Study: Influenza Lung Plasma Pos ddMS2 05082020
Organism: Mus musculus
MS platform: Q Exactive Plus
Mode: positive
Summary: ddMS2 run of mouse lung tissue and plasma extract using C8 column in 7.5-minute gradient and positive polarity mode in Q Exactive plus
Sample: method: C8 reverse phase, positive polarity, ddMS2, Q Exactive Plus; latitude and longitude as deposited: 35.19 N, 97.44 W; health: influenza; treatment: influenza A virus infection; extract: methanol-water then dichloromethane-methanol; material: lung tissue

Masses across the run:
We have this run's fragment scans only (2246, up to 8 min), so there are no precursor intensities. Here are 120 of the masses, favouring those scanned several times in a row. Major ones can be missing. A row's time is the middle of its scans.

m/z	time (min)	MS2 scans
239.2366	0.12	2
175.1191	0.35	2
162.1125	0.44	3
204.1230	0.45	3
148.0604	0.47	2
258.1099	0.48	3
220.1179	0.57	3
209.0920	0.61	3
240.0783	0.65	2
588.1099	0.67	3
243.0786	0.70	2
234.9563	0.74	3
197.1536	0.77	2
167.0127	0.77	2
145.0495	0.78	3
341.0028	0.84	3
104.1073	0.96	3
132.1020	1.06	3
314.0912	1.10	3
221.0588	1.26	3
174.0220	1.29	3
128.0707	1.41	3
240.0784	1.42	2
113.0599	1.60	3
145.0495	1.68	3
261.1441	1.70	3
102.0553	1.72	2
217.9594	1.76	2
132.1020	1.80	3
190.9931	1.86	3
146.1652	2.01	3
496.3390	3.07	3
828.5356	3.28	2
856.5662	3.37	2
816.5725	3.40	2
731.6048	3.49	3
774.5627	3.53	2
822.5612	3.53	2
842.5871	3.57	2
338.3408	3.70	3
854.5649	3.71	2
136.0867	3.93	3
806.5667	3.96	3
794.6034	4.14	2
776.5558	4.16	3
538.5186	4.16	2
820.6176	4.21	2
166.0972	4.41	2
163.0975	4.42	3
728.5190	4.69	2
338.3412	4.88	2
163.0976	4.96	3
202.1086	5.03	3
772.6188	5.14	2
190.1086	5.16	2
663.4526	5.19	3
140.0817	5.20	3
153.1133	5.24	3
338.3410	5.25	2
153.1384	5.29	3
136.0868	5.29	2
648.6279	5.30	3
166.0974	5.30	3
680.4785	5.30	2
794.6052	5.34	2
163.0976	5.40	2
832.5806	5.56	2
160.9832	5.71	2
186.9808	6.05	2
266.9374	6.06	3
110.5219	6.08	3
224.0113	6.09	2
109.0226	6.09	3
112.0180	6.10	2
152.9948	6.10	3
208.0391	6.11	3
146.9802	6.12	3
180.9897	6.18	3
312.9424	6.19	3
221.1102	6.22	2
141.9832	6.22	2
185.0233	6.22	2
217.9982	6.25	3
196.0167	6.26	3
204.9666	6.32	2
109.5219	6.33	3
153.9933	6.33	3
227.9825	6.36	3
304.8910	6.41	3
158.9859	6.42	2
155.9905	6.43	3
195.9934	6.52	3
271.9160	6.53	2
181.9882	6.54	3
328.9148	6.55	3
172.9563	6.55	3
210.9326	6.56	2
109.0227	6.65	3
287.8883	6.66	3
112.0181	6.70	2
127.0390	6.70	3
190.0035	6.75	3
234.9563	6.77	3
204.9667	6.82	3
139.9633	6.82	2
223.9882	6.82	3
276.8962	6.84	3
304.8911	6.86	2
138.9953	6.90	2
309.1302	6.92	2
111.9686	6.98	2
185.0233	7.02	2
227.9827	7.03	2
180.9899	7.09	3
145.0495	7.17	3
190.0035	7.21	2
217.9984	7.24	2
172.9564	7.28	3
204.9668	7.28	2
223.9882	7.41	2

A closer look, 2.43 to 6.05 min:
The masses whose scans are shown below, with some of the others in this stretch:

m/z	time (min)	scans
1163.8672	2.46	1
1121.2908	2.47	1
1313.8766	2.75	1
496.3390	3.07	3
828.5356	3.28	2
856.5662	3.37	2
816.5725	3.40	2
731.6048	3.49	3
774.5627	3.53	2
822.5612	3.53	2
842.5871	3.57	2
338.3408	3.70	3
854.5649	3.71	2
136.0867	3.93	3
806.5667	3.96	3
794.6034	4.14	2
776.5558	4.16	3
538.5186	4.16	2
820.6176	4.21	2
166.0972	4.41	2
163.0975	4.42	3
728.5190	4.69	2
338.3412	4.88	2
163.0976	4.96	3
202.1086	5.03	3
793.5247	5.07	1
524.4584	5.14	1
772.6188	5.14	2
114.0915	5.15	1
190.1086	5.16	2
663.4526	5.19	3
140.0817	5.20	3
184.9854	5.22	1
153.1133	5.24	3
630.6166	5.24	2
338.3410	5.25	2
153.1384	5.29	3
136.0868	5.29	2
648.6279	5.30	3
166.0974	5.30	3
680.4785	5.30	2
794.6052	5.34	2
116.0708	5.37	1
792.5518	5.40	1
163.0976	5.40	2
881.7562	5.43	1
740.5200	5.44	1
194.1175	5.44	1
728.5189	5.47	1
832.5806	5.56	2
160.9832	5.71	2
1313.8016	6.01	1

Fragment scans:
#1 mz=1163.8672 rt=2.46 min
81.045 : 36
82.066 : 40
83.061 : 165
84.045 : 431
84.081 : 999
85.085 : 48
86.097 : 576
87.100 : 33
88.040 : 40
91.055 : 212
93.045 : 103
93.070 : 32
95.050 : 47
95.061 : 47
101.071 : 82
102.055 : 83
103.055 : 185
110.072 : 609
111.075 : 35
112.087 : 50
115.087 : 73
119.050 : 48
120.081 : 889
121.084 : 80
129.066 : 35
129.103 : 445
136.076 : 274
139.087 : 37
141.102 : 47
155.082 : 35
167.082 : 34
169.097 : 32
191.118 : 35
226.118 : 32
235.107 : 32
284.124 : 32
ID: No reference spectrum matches. No formula scored well. Fragments with one fitting formula: 120.081 C8H10N+, 115.087 C5H11N2O+, 112.087 C5H10N3+, 110.072 C5H8N3+, 103.055 C8H7+, 102.055 C4H8NO2+, 101.071 C4H9N2O+, 93.045 C5H5N2+, 91.055 C7H7+, 86.097 C5H12N+, 84.081 C5H10N+, 84.045 C4H6NO+, 83.061 C4H7N2+. Often a marker: 120.081 (phenylalanine immonium), 110.072 (histidine immonium), 91.055 (benzyl or tropylium); isomers are possible.

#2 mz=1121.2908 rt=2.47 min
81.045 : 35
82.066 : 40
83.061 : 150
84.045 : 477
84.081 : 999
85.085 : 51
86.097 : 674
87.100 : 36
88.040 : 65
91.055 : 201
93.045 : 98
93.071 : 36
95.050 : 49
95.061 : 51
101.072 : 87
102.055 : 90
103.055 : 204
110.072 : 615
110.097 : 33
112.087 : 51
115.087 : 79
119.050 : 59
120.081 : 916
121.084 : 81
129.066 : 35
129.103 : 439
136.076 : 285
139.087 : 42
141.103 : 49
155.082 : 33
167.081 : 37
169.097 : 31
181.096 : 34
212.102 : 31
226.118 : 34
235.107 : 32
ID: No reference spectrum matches. No formula scored well. Fragments with one fitting formula: 120.081 C8H10N+, 115.087 C5H11N2O+, 112.087 C5H10N3+, 110.072 C5H8N3+, 103.055 C8H7+, 102.055 C4H8NO2+, 101.072 C4H9N2O+, 95.061 C5H7N2+, 93.045 C5H5N2+, 91.055 C7H7+, 88.040 C3H6NO2+, 86.097 C5H12N+, 84.081 C5H10N+, 84.045 C4H6NO+, 83.061 C4H7N2+. Often a marker: 120.081 (phenylalanine immonium), 110.072 (histidine immonium), 91.055 (benzyl or tropylium); isomers are possible.

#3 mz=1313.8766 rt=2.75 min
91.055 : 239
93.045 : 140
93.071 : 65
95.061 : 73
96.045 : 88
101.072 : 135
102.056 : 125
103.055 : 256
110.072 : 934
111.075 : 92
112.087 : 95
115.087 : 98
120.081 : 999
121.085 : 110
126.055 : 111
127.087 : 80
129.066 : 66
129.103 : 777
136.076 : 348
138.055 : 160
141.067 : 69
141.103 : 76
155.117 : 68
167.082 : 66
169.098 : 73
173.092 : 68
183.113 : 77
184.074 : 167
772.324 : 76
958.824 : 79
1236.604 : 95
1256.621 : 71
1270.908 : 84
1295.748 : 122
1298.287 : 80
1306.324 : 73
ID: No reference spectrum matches. No formula scored well. Fragments with one fitting formula: 173.092 C7H13N2O3+, 169.098 C8H13N2O2+, 141.103 C7H13N2O+, 141.067 C6H9N2O2+, 138.055 C7H8NO2+, 129.103 C6H13N2O+, 129.066 C5H9N2O2+, 127.087 C6H11N2O+, 126.055 C6H8NO2+, 120.081 C8H10N+, 115.087 C5H11N2O+, 112.087 C5H10N3+, 110.072 C5H8N3+, 103.055 C8H7+, 102.056 C4H8NO2+, 101.072 C4H9N2O+, 96.045 C5H6NO+, 95.061 C5H7N2+, 93.071 C7H9+, 93.045 C5H5N2+, 91.055 C7H7+. Often a marker: 120.081 (phenylalanine immonium), 110.072 (histidine immonium), 91.055 (benzyl or tropylium); isomers are possible.

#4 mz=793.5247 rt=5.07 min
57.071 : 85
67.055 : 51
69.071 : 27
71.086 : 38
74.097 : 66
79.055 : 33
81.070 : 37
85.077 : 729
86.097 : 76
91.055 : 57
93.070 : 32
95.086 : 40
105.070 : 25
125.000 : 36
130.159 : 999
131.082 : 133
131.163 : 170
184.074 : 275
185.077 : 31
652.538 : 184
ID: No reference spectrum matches. No formula scored well. Fragments with one fitting formula: 131.082 C5H11N2O2+, 130.159 C8H20N+, 91.055 C7H7+, 86.097 C5H12N+, 85.077 C4H9N2+, 74.097 C4H12N+, 67.055 C5H7+, 57.071 C4H9+.

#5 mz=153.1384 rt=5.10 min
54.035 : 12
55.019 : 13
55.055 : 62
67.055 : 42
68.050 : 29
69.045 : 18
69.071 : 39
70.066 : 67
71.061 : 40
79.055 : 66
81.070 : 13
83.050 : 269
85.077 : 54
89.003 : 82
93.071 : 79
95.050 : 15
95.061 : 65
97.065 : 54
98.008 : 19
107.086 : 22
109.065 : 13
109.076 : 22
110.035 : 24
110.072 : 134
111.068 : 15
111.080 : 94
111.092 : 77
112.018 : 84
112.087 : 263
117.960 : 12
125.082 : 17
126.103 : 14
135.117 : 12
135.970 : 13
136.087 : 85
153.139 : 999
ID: Best ion formula, uncertain: C9H17N2+. A better scan would help confirm this.

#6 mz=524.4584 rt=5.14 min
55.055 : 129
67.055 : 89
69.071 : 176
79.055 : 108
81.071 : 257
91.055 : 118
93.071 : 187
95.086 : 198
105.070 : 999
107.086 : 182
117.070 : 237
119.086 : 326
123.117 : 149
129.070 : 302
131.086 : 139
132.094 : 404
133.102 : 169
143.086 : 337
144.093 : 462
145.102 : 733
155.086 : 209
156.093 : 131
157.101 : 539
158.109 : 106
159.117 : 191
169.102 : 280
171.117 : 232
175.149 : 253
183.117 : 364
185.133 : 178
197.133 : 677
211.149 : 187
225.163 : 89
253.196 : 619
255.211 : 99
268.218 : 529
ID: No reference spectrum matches. Tentative formulas, best first: C32H63NO2P+ 0.11. Fragments with one fitting formula: 171.117 C13H15+, 169.102 C13H13+, 159.117 C12H15+, 157.101 C12H13+, 155.086 C12H11+, 145.102 C11H13+, 143.086 C11H11+, 133.102 C10H13+, 131.086 C10H11+, 129.070 C10H9+, 123.117 C9H15+, 119.086 C9H11+, 117.070 C9H9+, 107.086 C8H11+, 105.070 C8H9+, 95.086 C7H11+, 93.071 C7H9+, 91.055 C7H7+, 81.071 C6H9+, 79.055 C6H7+, 69.071 C5H9+, 67.055 C5H7+, 55.055 C4H7+.

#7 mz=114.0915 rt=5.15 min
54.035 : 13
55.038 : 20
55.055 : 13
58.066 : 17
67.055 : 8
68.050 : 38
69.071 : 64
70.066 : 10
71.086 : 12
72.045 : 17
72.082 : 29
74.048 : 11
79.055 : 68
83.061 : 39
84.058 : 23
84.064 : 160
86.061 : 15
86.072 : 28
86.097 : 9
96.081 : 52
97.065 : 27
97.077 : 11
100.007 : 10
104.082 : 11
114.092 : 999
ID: Ion formula C6H12NO+; adduct and structure open. Estimated probability 1.00.
Annotated peaks: 114.092: C6H12NO+ (precursor); 97.065: C6H9O+ (NH3 lost); 96.081: C6H10N+ (H2O lost); 86.097: C5H12N+ (CO lost); 86.061: C4H8NO+ (C2H4 lost); 79.055: C6H7+ (H2O + NH3 lost); 72.082: C4H10N+ (C2H2O lost); 72.045: C3H6NO+ (C3H6 lost); 71.086: C5H11+ (HNCO lost); 70.066: C4H8N+ (C2H4O lost); 69.071: C5H9+ (CH3NO lost); 68.050: C4H6N+ (C2H6O lost); 67.055: C5H7+ (CH5NO lost); 58.066: C3H8N+ (C3H4O lost); 55.055: C4H7+ (C2H5NO lost); 54.035: C3H4N+ (C3H8O lost)

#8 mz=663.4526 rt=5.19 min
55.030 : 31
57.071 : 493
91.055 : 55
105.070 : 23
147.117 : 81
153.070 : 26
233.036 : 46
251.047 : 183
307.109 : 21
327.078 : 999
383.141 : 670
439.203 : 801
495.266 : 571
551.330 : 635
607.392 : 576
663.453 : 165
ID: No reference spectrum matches. No formula scored well. Fragments with one fitting formula: 147.117 C11H15+, 91.055 C7H7+, 57.071 C4H9+.

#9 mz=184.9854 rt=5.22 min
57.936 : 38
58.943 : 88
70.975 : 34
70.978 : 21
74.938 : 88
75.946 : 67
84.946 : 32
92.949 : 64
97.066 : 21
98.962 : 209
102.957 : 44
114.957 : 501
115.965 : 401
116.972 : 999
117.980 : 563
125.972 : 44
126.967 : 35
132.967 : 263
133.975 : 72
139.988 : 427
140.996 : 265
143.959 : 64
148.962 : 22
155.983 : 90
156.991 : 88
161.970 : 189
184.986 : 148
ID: Likely inorganic or metal-containing ion. Estimated probability 0.80.

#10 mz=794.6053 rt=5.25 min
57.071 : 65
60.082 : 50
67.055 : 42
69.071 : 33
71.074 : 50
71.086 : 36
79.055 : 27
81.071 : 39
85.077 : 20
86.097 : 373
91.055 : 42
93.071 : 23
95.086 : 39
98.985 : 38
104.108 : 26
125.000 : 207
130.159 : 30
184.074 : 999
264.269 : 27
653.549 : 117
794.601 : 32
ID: Best ion formula, uncertain: C44H86NNaO7P+. Estimated probability 0.89. Class: Glycerophospholipids. Another ion of the same compound would help confirm this.
Annotated peaks: 794.601: C44H86NNaO7P+ (precursor); 91.055: C7H7+; 86.097: C5H12N+; 67.055: C5H7+; 60.082: C3H10N+; 57.071: C4H9+

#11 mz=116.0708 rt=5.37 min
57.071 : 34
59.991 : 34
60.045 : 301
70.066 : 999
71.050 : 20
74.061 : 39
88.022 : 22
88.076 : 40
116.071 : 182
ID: [M+H]+ of C5H9NO2, probably Proline, O=C(O)C1CCCN1. Estimated probability 0.85. Class: Carboxylic acids and derivatives.
Annotated peaks: 116.071: C5H10NO2+ (precursor); 70.066: C4H8N+ pyrrolinium (proline/pyrrolidine immonium); 60.045: C2H6NO+ (C3H4O lost)
Candidates for C5H9NO2 [M+H]+, with the chance of each: Proline, O=C(O)C1CCCN1 (85%); not listed (15%)

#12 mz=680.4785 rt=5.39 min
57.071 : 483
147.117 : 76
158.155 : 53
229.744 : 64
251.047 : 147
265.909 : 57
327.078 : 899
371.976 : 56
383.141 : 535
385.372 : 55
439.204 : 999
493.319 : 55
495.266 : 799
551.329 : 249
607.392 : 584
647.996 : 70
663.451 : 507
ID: [M+NH4]+ of C42H63O4P, probably Tris(2,4-di-tert-butylphenyl)phosphate, CC(C)(C)c1ccc(OP(=O)(Oc2ccc(C(C)(C)C)cc2C(C)(C)C)Oc2ccc(C(C)(C)C)cc2C(C)(C)C)c(C(C)(C)C)c1. Estimated probability 0.72. Class: Organic phosphoric acids and derivatives.
Annotated peaks: 607.392: C38H56O4P+ (C4H11N lost); 551.329: C34H48O4P+; 439.204: C26H32O4P+; 383.141: C22H24O4P+; 327.078: C18H16O4P+; 158.155: C9H20NO+; 147.117: C11H15+; 57.071: C4H9+ from *C(C)(C)C
Candidates for C42H63O4P [M+NH4]+, with the chance of each: Tris(2,4-di-tert-butylphenyl)phosphate, CC(C)(C)c1ccc(OP(=O)(Oc2ccc(C(C)(C)C)cc2C(C)(C)C)Oc2ccc(C(C)(C)C)cc2C(C)(C)C)c(C(C)(C)C)c1 (72%); not listed (28%)

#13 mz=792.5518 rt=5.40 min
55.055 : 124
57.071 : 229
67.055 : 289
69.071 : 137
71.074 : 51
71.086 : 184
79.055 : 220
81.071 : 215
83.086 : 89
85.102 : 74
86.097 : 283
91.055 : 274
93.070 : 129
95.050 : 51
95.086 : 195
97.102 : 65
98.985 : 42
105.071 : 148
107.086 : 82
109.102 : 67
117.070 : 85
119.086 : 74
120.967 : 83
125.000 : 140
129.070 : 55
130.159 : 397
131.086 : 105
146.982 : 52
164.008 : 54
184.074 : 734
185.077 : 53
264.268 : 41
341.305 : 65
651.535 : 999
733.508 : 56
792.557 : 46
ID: Best ion formula, uncertain: C45H79NO8P+. Estimated probability 0.85. Class: Glycerophospholipids.
Annotated peaks: 792.557: C45H79NO8P+ (precursor); 184.074: C5H15NO4P+; 131.086: C10H11+; 130.159: C8H20N+; 129.070: C10H9+; 125.000: C2H6O4P+; 119.086: C9H11+; 117.070: C9H9+; 109.102: C8H13+; 107.086: C8H11+; 105.071: C8H9+; 98.985: H4O4P+; 97.102: C7H13+; 95.086: C7H11+; 95.050: C6H7O+; 93.070: C7H9+; 91.055: C7H7+; 86.097: C5H12N+; 85.102: C6H13+; 83.086: C6H11+; 81.071: C6H9+; 79.055: C6H7+; 71.086: C5H11+; 69.071: C5H9+; 67.055: C5H7+; 57.071: C4H9+; 55.055: C4H7+

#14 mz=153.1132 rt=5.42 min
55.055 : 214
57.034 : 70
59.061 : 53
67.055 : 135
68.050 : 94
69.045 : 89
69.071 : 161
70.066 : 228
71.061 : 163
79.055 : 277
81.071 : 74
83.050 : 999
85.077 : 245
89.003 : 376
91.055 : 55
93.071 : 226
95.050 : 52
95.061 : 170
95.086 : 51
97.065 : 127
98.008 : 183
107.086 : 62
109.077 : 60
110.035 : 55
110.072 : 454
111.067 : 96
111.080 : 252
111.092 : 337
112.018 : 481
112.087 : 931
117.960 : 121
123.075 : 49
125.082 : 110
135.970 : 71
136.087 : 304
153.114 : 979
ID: Ion formula C7H13N4+; adduct and structure open. Estimated probability 0.94.
Annotated peaks: 153.114: C7H13N4+ (precursor); 136.087: C7H10N3+ (NH3 lost); 125.082: C5H9N4+ (C2H4 lost); 112.087: C5H10N3+ (C2H3N lost); 111.092: C6H11N2+ (CH2N2 lost); 111.067: C4H7N4+ (C3H6 lost); 110.072: C5H8N3+ (C2H5N lost); 109.077: C6H9N2+ (CH4N2 lost); 95.061: C5H7N2+ (C2H6N2 lost); 85.077: C4H9N2+ (C3H4N2 lost); 71.061: C3H7N2+ (C4H6N2 lost); 70.066: C4H8N+ (C3H5N3 lost); 69.071: C5H9+ (C2H4N4 lost); 69.045: C3H5N2+ (C4H8N2 lost); 68.050: C4H6N+ (C3H7N3 lost); 67.055: C5H7+ (C2H6N4 lost); 59.061: C2H7N2+ (C5H6N2 lost); 55.055: C4H7+ (C3H6N4 lost)

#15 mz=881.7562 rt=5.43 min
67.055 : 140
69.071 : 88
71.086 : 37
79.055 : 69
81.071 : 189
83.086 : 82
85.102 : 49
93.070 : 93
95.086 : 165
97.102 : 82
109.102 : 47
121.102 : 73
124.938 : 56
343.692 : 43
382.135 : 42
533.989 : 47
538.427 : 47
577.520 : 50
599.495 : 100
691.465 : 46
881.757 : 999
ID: Likely formula C55H102O6 ([M+Na]+, ion C55H102NaO6+). Estimated probability 0.88. Class: Glycerolipids.
Annotated peaks: 881.757: C55H102NaO6+ (precursor); 538.427: C32H58O6+•; 121.102: C9H13+; 109.102: C8H13+; 97.102: C7H13+; 95.086: C7H11+; 93.070: C7H9+; 85.102: C6H13+; 83.086: C6H11+; 81.071: C6H9+; 79.055: C6H7+; 71.086: C5H11+; 69.071: C5H9+; 67.055: C5H7+

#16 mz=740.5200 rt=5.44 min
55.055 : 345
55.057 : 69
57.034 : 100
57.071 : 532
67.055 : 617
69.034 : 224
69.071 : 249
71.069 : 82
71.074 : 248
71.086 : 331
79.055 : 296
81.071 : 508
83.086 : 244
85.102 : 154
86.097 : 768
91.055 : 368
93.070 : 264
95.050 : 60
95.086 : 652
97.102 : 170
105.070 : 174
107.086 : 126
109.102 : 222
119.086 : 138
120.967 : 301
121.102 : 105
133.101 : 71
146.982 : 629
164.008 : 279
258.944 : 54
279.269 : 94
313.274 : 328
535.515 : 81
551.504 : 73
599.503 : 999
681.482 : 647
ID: A weak lead: PE 36:4, C41H74NO8P, [M+H]+. Estimated probability 0.61.
Annotated peaks: 599.503: C39H67O4+; 551.504: C35H67O4+; 279.269: C19H35O+; 133.101: C10H13+; 121.102: C9H13+; 119.086: C9H11+; 109.102: C8H13+; 107.086: C8H11+; 105.070: C8H9+; 97.102: C7H13+; 95.086: C7H11+; 95.050: C6H7O+; 93.070: C7H9+; 91.055: C7H7+; 86.097: C5H12N+; 85.102: C6H13+; 83.086: C6H11+; 81.071: C6H9+; 79.055: C6H7+; 71.086: C5H11+; 69.071: C5H9+; 69.034: C4H5O+; 67.055: C5H7+; 57.071: C4H9+; 57.034: C3H5O+; 55.055: C4H7+

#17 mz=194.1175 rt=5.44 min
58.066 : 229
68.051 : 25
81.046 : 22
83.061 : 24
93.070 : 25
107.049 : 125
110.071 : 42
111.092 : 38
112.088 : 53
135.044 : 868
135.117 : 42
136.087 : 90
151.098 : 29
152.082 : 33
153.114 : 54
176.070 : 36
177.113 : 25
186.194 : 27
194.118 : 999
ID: Likely formula C11H15NO2 ([M+H]+, ion C11H16NO2+). A better scan would help confirm this. Estimated probability 0.88.
Annotated peaks: 194.118: C11H16NO2+ (precursor); 135.117: C10H15+ (CHNO2 lost); 135.044: C8H7O2+ (C3H9N lost); 107.049: C7H7O+ (C4H9NO lost); 58.066: C3H8N+

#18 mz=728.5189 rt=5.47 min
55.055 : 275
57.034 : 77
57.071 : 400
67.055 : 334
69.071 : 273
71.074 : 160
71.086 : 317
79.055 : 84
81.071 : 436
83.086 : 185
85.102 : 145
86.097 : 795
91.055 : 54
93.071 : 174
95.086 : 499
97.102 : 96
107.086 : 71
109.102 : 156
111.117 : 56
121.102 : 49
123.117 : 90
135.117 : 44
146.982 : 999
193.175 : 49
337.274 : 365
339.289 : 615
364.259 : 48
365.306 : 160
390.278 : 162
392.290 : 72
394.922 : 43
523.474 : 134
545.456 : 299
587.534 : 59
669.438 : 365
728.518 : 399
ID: Likely formula C38H76NO8P ([M+Na]+, ion C38H76NNaO8P+). Estimated probability 0.78. Class: Glycerophospholipids.
Annotated peaks: 728.518: C38H76NNaO8P+ (precursor); 545.456: C33H62NaO4+; 339.289: C19H40NaO3+; 146.982: C2H5NaO4P+; 135.117: C10H15+; 123.117: C9H15+; 121.102: C9H13+; 111.117: C8H15+; 109.102: C8H13+; 107.086: C8H11+; 97.102: C7H13+; 95.086: C7H11+; 93.071: C7H9+; 91.055: C7H7+; 86.097: C5H12N+; 85.102: C6H13+; 83.086: C6H11+; 81.071: C6H9+; 79.055: C6H7+; 71.086: C5H11+; 69.071: C5H9+; 67.055: C5H7+; 57.071: C4H9+; 57.034: C3H5O+; 55.055: C4H7+

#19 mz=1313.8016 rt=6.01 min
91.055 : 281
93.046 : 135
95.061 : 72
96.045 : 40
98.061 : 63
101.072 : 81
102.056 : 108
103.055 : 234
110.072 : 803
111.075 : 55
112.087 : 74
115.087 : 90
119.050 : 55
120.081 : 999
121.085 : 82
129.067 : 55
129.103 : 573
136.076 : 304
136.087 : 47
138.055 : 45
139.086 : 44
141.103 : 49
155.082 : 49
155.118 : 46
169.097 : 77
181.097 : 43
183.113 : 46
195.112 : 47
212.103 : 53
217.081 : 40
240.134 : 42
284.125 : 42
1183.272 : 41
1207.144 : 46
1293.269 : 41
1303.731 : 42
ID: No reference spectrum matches. No formula scored well. Fragments with one fitting formula: 136.076 C8H10NO+, 129.067 C5H9N2O2+, 120.081 C8H10N+, 115.087 C5H11N2O+, 112.087 C5H10N3+, 110.072 C5H8N3+, 103.055 C8H7+, 102.056 C4H8NO2+, 101.072 C4H9N2O+, 98.061 C5H8NO+, 95.061 C5H7N2+, 93.046 C5H5N2+, 91.055 C7H7+. Often a marker: 136.076 (tyrosine immonium), 120.081 (phenylalanine immonium), 110.072 (histidine immonium); isomers are possible.

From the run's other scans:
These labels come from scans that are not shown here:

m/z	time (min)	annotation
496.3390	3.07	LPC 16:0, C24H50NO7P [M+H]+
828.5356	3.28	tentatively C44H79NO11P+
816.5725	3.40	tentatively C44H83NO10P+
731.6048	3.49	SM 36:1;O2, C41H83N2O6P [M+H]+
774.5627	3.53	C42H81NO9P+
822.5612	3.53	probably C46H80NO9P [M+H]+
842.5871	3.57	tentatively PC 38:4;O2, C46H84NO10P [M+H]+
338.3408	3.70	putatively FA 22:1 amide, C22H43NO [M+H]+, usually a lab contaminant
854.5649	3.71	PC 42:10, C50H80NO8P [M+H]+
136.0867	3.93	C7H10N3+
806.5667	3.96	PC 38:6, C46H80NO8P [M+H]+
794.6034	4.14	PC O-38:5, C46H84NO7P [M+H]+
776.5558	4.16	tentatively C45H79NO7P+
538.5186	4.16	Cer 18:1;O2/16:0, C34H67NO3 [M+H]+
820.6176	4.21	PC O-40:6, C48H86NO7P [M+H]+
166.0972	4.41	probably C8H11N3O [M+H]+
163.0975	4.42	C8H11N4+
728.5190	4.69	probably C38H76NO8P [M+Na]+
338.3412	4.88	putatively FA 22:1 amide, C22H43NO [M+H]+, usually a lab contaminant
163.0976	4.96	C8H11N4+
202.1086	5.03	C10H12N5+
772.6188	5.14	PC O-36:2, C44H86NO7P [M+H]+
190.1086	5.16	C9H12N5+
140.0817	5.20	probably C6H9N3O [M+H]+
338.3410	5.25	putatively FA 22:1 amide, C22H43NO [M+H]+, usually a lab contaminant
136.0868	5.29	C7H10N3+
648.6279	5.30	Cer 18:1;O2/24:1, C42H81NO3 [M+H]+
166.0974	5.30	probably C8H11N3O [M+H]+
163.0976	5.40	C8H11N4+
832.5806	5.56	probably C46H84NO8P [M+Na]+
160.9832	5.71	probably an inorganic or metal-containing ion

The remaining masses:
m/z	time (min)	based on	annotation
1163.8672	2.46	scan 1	not assigned
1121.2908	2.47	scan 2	not assigned
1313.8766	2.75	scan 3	not assigned
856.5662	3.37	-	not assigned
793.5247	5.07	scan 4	not assigned
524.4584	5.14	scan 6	not assigned
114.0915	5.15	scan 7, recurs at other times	C6H12NO+ (perhaps background, or a peak's tail)
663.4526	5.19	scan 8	not assigned
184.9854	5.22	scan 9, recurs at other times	probably an inorganic or metal-containing ion (perhaps background, or a peak's tail)
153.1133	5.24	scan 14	C7H13N4+
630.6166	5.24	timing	probably [M+H-H2O]+ of the molecule that gives 648.6279 (Cer 18:1;O2/24:1)
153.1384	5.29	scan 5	tentatively C9H17N2+
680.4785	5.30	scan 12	likely Tris(2,4-di-tert-butylphenyl)phosphate, C42H63O4P [M+NH4]+, usually a lab contaminant
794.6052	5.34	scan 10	tentatively C44H86NNaO7P+
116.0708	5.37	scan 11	likely Proline, C5H9NO2 [M+H]+
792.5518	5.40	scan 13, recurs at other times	tentatively C45H79NO8P+ (perhaps background, or a peak's tail)
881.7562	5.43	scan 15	probably C55H102O6 [M+Na]+
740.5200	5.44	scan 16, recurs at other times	tentatively PE 36:4, C41H74NO8P [M+H]+ (perhaps background, or a peak's tail)
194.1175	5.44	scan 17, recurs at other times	probably C11H15NO2 [M+H]+ (perhaps background, or a peak's tail)
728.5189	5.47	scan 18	probably C38H76NO8P [M+Na]+
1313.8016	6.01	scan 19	not assigned

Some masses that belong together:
- At 5.30 min, 2 masses probably come from one molecule, Cer 18:1;O2/24:1 (C42H81NO3): 648.6279 [M+H]+ and 630.6166 [M+H-H2O]+.